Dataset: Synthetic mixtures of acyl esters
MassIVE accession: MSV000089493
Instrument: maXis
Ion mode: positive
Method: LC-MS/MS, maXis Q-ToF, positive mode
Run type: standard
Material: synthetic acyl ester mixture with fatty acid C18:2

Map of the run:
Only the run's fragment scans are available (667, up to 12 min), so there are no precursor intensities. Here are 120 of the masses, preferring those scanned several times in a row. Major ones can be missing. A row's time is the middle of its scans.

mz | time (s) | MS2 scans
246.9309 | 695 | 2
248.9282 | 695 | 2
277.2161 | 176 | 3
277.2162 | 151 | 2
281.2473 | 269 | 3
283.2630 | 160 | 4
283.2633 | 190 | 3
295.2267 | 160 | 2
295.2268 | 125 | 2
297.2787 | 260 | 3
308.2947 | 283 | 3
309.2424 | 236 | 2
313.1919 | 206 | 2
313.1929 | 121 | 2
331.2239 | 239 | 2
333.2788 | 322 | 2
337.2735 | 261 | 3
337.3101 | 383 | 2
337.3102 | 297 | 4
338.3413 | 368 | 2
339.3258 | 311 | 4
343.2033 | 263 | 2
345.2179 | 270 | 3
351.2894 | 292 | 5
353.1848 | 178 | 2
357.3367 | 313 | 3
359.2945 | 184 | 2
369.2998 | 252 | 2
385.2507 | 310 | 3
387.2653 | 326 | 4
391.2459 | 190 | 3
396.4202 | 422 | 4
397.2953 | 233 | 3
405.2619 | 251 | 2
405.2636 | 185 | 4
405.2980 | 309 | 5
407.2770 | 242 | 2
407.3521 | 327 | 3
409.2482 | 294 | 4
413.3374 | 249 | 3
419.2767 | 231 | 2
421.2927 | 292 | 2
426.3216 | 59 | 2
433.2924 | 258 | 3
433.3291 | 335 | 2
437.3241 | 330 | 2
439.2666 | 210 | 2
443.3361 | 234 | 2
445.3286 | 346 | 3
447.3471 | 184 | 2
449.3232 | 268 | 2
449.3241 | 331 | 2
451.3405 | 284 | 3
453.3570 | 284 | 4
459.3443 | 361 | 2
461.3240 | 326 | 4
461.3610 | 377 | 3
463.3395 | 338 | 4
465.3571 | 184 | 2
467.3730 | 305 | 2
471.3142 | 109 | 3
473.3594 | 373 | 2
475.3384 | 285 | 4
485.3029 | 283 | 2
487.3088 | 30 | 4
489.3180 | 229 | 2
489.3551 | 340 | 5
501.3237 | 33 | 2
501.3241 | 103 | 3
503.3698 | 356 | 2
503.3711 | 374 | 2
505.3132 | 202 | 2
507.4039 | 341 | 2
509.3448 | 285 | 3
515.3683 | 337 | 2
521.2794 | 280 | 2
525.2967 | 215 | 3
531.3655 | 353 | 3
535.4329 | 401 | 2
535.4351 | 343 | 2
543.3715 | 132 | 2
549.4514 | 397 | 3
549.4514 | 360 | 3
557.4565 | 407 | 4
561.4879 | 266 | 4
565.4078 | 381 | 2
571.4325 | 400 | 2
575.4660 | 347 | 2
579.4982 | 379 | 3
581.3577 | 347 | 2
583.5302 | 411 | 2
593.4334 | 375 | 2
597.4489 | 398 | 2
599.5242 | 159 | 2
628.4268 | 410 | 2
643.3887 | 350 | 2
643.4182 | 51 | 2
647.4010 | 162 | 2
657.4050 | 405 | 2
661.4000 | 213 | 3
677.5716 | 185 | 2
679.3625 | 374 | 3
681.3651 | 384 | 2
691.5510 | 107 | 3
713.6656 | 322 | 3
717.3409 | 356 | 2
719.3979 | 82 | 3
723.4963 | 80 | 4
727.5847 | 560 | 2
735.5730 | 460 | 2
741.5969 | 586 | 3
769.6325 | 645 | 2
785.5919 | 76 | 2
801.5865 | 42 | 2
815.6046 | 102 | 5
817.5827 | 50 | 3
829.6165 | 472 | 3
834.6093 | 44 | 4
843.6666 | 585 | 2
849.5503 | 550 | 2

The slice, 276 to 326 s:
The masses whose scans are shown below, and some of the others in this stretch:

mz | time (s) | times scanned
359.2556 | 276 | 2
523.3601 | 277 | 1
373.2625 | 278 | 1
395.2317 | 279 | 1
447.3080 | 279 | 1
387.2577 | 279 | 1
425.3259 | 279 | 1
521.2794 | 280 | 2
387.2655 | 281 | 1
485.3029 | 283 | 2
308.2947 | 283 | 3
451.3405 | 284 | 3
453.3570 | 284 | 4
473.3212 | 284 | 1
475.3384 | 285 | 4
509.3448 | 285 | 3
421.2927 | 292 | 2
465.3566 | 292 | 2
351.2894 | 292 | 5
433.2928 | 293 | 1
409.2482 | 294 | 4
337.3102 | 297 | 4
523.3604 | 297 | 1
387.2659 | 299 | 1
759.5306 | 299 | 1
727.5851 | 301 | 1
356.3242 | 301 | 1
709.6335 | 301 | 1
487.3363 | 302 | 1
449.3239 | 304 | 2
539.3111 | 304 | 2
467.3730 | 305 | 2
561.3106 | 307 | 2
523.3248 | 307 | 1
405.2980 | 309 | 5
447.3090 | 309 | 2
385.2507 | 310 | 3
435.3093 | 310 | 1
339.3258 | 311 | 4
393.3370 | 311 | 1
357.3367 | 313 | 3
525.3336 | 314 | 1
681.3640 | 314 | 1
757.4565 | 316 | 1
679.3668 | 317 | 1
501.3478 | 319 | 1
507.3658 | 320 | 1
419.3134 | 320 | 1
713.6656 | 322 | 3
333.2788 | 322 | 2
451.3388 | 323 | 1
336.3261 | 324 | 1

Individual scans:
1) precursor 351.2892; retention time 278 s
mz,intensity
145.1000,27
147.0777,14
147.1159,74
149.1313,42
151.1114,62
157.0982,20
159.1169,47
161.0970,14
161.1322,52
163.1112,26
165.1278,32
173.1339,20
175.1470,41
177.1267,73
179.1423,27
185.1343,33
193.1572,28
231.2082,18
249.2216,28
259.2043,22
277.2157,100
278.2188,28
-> Tentative composition C22H39O3+.
Peak formulas, by exact mass:
177.1267: C12H17O+
179.1423: C12H19O+
249.2216: C17H29O+

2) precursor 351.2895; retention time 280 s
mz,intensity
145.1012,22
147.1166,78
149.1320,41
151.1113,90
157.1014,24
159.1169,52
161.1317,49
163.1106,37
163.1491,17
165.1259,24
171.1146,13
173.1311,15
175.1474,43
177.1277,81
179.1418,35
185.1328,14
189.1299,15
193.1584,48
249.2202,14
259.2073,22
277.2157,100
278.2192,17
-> Tentative composition C22H39O3+.
Peak formulas, by exact mass:
157.1014: C12H13+
177.1277: C12H17O+
179.1418: C12H19O+
185.1328: C14H17+
193.1584: C13H21O+
249.2202: C17H29O+

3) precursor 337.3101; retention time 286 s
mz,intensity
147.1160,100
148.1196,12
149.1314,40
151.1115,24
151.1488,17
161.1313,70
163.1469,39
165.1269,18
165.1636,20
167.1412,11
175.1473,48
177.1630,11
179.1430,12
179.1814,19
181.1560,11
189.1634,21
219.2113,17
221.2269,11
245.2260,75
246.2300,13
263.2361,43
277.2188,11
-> Likely formula C22H40O2 ([M+H]+, ion C22H41O2+). Likely class: Fatty Acyls.
Peak formulas, by exact mass:
151.1488: C11H19+
165.1636: C12H21+
177.1630: C13H21+
179.1430: C12H19O+
219.2113: C16H27+
221.2269: C16H29+
263.2361: C18H31O+ (loss of C4H10O)

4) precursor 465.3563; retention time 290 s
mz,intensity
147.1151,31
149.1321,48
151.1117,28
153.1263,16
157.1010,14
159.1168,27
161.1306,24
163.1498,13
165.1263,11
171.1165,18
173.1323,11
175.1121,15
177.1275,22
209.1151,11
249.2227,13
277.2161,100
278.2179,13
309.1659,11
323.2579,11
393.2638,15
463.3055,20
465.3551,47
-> Fragments with one fitting formula: 173.1323 C13H17+, 171.1165 C13H15+, 157.1010 C12H13+. No confident formula. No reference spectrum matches.

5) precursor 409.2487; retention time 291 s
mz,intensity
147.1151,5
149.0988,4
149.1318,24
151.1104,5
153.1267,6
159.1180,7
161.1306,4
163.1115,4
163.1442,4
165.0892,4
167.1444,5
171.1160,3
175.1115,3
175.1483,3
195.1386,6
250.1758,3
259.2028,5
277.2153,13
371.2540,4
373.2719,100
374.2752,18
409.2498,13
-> Losses from the precursor: HCl to 373.2719. No confident formula. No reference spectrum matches.

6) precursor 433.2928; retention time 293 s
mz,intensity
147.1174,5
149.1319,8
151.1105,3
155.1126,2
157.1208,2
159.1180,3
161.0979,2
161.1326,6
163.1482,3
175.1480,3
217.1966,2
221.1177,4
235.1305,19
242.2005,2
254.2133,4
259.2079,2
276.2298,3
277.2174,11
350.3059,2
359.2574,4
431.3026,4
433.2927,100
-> No confident formula. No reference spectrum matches.

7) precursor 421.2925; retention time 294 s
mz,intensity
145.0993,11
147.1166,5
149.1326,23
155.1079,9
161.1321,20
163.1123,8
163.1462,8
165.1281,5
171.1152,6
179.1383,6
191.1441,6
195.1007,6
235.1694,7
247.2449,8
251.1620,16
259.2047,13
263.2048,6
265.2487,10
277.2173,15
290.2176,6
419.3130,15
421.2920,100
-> No confident formula. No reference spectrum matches.

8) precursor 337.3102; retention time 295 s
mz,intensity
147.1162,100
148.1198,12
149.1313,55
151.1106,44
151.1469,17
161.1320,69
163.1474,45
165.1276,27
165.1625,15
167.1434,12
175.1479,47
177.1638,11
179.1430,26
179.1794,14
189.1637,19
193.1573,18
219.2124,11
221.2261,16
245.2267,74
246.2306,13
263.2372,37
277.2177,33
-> Likely formula C22H40O2 ([M+H]+, ion C22H41O2+).
Peak formulas, by exact mass:
151.1469: C11H19+
167.1434: C11H19O+
177.1638: C13H21+
179.1430: C12H19O+
179.1794: C13H23+
221.2261: C16H29+
263.2372: C18H31O+ (loss of C4H10O)

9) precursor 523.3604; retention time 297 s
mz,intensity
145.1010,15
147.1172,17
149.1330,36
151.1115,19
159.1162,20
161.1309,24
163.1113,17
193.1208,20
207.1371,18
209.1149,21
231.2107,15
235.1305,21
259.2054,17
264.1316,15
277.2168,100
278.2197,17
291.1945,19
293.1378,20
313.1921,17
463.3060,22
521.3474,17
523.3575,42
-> No confident formula. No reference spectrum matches.

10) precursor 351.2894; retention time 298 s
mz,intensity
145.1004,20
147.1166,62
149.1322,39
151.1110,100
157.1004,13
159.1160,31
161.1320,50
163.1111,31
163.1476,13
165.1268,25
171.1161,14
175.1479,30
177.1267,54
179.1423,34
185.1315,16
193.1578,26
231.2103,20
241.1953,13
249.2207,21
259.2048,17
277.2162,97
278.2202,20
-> Tentative composition C22H39O3+.
Peak formulas, by exact mass:
157.1004: C12H13+
171.1161: C13H15+
177.1267: C12H17O+
179.1423: C12H19O+
185.1315: C14H17+
193.1578: C13H21O+
231.2103: C17H27+
249.2207: C17H29O+

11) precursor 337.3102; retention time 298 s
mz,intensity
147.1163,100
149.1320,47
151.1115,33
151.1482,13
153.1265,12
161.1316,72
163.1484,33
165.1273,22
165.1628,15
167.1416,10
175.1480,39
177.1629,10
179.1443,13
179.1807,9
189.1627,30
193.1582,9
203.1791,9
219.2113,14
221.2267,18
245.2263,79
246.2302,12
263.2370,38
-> Likely formula C22H40O2 ([M+H]+, ion C22H41O2+).
Peak formulas, by exact mass:
151.1482: C11H19+
165.1628: C12H21+
177.1629: C13H21+
193.1582: C13H21O+
219.2113: C16H27+
221.2267: C16H29+
263.2370: C18H31O+ (loss of C4H10O)

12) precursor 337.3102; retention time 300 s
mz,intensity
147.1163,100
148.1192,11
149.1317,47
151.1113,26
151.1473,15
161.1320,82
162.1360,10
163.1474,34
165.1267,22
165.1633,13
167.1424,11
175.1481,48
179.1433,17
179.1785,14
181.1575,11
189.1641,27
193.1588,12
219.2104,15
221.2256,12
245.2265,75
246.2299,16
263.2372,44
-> Likely formula C22H40O2 ([M+H]+, ion C22H41O2+). Likely class: Fatty Acyls.
Peak formulas, by exact mass:
151.1473: C11H19+
165.1633: C12H21+
167.1424: C11H19O+
179.1433: C12H19O+
179.1785: C13H23+
181.1575: C12H21O+
193.1588: C13H21O+
219.2104: C16H27+
221.2256: C16H29+
263.2372: C18H31O+ (loss of C4H10O)

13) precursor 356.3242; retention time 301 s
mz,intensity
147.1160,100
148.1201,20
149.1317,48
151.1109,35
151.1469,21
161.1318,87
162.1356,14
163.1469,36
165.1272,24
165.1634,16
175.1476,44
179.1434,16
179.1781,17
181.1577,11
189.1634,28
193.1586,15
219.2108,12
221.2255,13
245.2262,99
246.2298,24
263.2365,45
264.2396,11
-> Tentative composition C22H43O3+. The selected precursor is its M+1 isotope peak.

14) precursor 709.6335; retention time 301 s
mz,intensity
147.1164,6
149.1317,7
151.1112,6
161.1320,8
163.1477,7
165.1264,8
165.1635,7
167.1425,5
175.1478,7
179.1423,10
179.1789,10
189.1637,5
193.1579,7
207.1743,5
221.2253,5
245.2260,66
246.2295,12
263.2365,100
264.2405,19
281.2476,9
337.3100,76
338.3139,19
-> Tentative composition C44H85O6+.
Peak formulas, by exact mass:
165.1635: C12H21+
167.1425: C11H19O+
179.1423: C12H19O+
179.1789: C13H23+
189.1637: C14H21+
193.1579: C13H21O+
207.1743: C14H23O+
221.2253: C16H29+
245.2260: C18H29+
263.2365: C18H31O+
281.2476: C18H33O2+
337.3100: C22H41O2+

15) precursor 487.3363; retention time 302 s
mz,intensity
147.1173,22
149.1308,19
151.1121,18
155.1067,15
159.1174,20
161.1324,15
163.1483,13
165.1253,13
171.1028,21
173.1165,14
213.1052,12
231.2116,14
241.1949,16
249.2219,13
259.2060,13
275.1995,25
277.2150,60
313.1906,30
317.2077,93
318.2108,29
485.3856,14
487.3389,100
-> Fragments with one fitting formula: 155.1067 C9H15O2+. No confident formula. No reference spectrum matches.

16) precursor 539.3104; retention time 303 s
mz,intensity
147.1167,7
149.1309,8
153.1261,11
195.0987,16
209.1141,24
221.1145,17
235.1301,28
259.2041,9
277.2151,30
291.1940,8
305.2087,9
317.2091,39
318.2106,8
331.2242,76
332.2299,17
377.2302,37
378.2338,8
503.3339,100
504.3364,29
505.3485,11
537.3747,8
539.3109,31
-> Losses from the precursor: HCl to 503.3339. No confident formula. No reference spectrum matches.

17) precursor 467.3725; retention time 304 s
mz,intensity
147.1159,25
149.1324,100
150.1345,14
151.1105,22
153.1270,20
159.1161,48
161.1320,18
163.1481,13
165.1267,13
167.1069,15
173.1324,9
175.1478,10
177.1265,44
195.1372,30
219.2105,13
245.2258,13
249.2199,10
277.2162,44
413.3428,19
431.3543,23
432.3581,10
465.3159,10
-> Tentative composition C28H51O5+.
Peak formulas, by exact mass:
167.1069: C10H15O2+
173.1324: C13H17+
177.1265: C12H17O+
195.1372: C12H19O2+
219.2105: C16H27+
245.2258: C18H29+
249.2199: C17H29O+

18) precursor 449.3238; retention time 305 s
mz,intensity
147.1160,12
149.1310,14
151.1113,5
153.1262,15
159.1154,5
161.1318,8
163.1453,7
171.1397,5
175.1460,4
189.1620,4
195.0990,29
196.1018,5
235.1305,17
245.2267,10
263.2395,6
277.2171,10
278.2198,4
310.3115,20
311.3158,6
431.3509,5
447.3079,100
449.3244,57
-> No confident formula. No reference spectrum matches.

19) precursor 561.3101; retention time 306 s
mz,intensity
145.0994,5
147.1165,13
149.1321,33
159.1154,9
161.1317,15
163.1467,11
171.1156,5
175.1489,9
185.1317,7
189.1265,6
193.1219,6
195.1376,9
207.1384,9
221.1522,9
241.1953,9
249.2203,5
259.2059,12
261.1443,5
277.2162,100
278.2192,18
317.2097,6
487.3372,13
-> No confident formula. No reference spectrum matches.

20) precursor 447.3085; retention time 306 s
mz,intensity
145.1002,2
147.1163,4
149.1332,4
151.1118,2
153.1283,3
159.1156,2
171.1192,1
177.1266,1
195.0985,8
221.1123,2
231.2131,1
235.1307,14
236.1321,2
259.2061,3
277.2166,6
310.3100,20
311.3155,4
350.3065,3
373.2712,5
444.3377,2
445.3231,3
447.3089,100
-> No confident formula. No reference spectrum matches.

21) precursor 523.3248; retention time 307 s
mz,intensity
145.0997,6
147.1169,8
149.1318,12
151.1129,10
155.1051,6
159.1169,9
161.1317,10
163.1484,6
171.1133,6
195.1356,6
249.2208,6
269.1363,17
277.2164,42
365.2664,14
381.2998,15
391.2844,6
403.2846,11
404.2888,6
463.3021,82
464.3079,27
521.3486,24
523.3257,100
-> Tentative composition C27H48NaO8+.
Chance of each structure for C27H48O8 [M+Na]+:
0.38 2,3-diacetyloxypropyl 12-acetyloxyoctadecanoate, CCCCCCC(CCCCCCCCCCC(=O)OCC(COC(C)=O)OC(C)=O)OC(C)=O
0.62 not listed
Peak formulas, by exact mass:
195.1356: C10H20NaO2+
249.2208: C17H29O+
269.1363: C12H22NaO5+
381.2998: C23H41O4+
391.2844: C24H39O4+
403.2846: C25H39O4+
463.3021: C25H44NaO6+ (loss of C2H4O2)
523.3257: C27H48NaO8+ (precursor)

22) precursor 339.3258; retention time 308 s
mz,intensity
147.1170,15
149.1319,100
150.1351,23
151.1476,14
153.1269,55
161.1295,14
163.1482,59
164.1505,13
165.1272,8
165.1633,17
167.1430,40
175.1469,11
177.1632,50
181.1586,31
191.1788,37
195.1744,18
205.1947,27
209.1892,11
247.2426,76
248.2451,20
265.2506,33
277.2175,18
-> Likely formula C22H42O2 ([M+H]+, ion C22H43O2+). Likely class: Fatty Acyls.
Peak formulas, by exact mass:
151.1476: C11H19+
165.1633: C12H21+
167.1430: C11H19O+
177.1632: C13H21+
181.1586: C12H21O+
195.1744: C13H23O+
209.1892: C14H25O+

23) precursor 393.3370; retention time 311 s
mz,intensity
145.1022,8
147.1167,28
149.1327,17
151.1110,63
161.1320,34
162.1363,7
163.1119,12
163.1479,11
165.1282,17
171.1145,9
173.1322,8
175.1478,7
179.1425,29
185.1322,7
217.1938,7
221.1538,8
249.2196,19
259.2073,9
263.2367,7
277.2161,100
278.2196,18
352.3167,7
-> Tentative composition C25H45O3+.
Peak formulas, by exact mass:
173.1322: C13H17+
179.1425: C12H19O+
185.1322: C14H17+
217.1938: C16H25+
221.1538: C14H21O2+
263.2367: C18H31O+

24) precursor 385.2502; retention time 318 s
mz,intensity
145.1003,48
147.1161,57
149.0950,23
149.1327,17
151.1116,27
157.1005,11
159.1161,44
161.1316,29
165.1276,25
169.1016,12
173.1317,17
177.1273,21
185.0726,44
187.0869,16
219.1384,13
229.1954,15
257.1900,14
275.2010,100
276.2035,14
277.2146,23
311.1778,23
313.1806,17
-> Fragments with one fitting formula: 173.1317 C13H17+, 169.1016 C13H13+, 157.1005 C12H13+. No confident formula. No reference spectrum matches.

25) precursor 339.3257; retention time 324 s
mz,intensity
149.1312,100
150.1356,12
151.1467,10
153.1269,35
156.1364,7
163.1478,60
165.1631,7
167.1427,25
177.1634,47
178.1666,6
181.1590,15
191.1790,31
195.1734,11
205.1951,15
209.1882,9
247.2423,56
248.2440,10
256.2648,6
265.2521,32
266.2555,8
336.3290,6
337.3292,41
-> Likely formula C22H42O2 ([M+H]+, ion C22H43O2+).
Peak formulas, by exact mass:
165.1631: C12H21+
167.1427: C11H19O+
177.1634: C13H21+
181.1590: C12H21O+
195.1734: C13H23O+
265.2521: C18H33O+ (loss of C4H10O)

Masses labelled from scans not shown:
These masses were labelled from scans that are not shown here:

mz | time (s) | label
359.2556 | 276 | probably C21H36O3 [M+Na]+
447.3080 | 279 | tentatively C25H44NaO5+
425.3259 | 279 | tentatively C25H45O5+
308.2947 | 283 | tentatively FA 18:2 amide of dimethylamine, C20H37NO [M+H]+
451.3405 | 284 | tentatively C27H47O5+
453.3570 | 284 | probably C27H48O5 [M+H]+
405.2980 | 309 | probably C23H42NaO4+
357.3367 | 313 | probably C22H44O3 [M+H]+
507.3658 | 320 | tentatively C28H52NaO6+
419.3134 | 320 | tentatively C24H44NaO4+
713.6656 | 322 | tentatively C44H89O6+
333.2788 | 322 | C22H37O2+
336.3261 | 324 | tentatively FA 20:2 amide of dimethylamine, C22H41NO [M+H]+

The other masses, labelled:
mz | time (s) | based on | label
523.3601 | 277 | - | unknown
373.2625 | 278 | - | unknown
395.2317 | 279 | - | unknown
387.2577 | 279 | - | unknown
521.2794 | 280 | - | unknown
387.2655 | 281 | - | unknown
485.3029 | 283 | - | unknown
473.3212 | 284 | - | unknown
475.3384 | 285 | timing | probably [M+Na]+ of the molecule that gives 453.3570 (C27H48O5)
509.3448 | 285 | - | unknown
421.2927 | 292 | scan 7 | unknown
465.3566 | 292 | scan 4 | unknown
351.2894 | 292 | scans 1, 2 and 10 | tentatively C22H39O3+
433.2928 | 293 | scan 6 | unknown
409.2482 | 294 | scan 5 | unknown
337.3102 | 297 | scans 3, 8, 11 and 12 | probably C22H40O2 [M+H]+
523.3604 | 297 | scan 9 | unknown
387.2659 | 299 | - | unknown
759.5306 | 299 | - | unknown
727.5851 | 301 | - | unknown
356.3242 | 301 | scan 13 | perhaps an isotope peak of C22H43O3+
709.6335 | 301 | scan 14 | tentatively C44H85O6+
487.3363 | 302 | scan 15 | unknown
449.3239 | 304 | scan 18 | unknown
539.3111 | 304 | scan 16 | unknown
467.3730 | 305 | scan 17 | tentatively C28H51O5+
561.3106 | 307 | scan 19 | unknown
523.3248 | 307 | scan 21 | tentatively C27H48NaO8+
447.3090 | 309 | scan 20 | unknown
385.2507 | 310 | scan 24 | unknown
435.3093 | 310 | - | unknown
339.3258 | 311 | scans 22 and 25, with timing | probably [M+H-H2O]+ of the molecule that gives 357.3367 (C22H44O3)
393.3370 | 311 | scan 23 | tentatively C25H45O3+
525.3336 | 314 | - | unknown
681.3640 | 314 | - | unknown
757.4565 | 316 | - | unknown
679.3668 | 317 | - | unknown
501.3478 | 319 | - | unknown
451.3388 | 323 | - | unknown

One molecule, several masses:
- At 284 s, 2 masses probably come from one molecule, C27H48O5: 453.3570 [M+H]+ and 475.3384 [M+Na]+.
- At 313 s, 2 masses probably come from one molecule, C22H44O3: 357.3367 [M+H]+ and 339.3258 [M+H-H2O]+.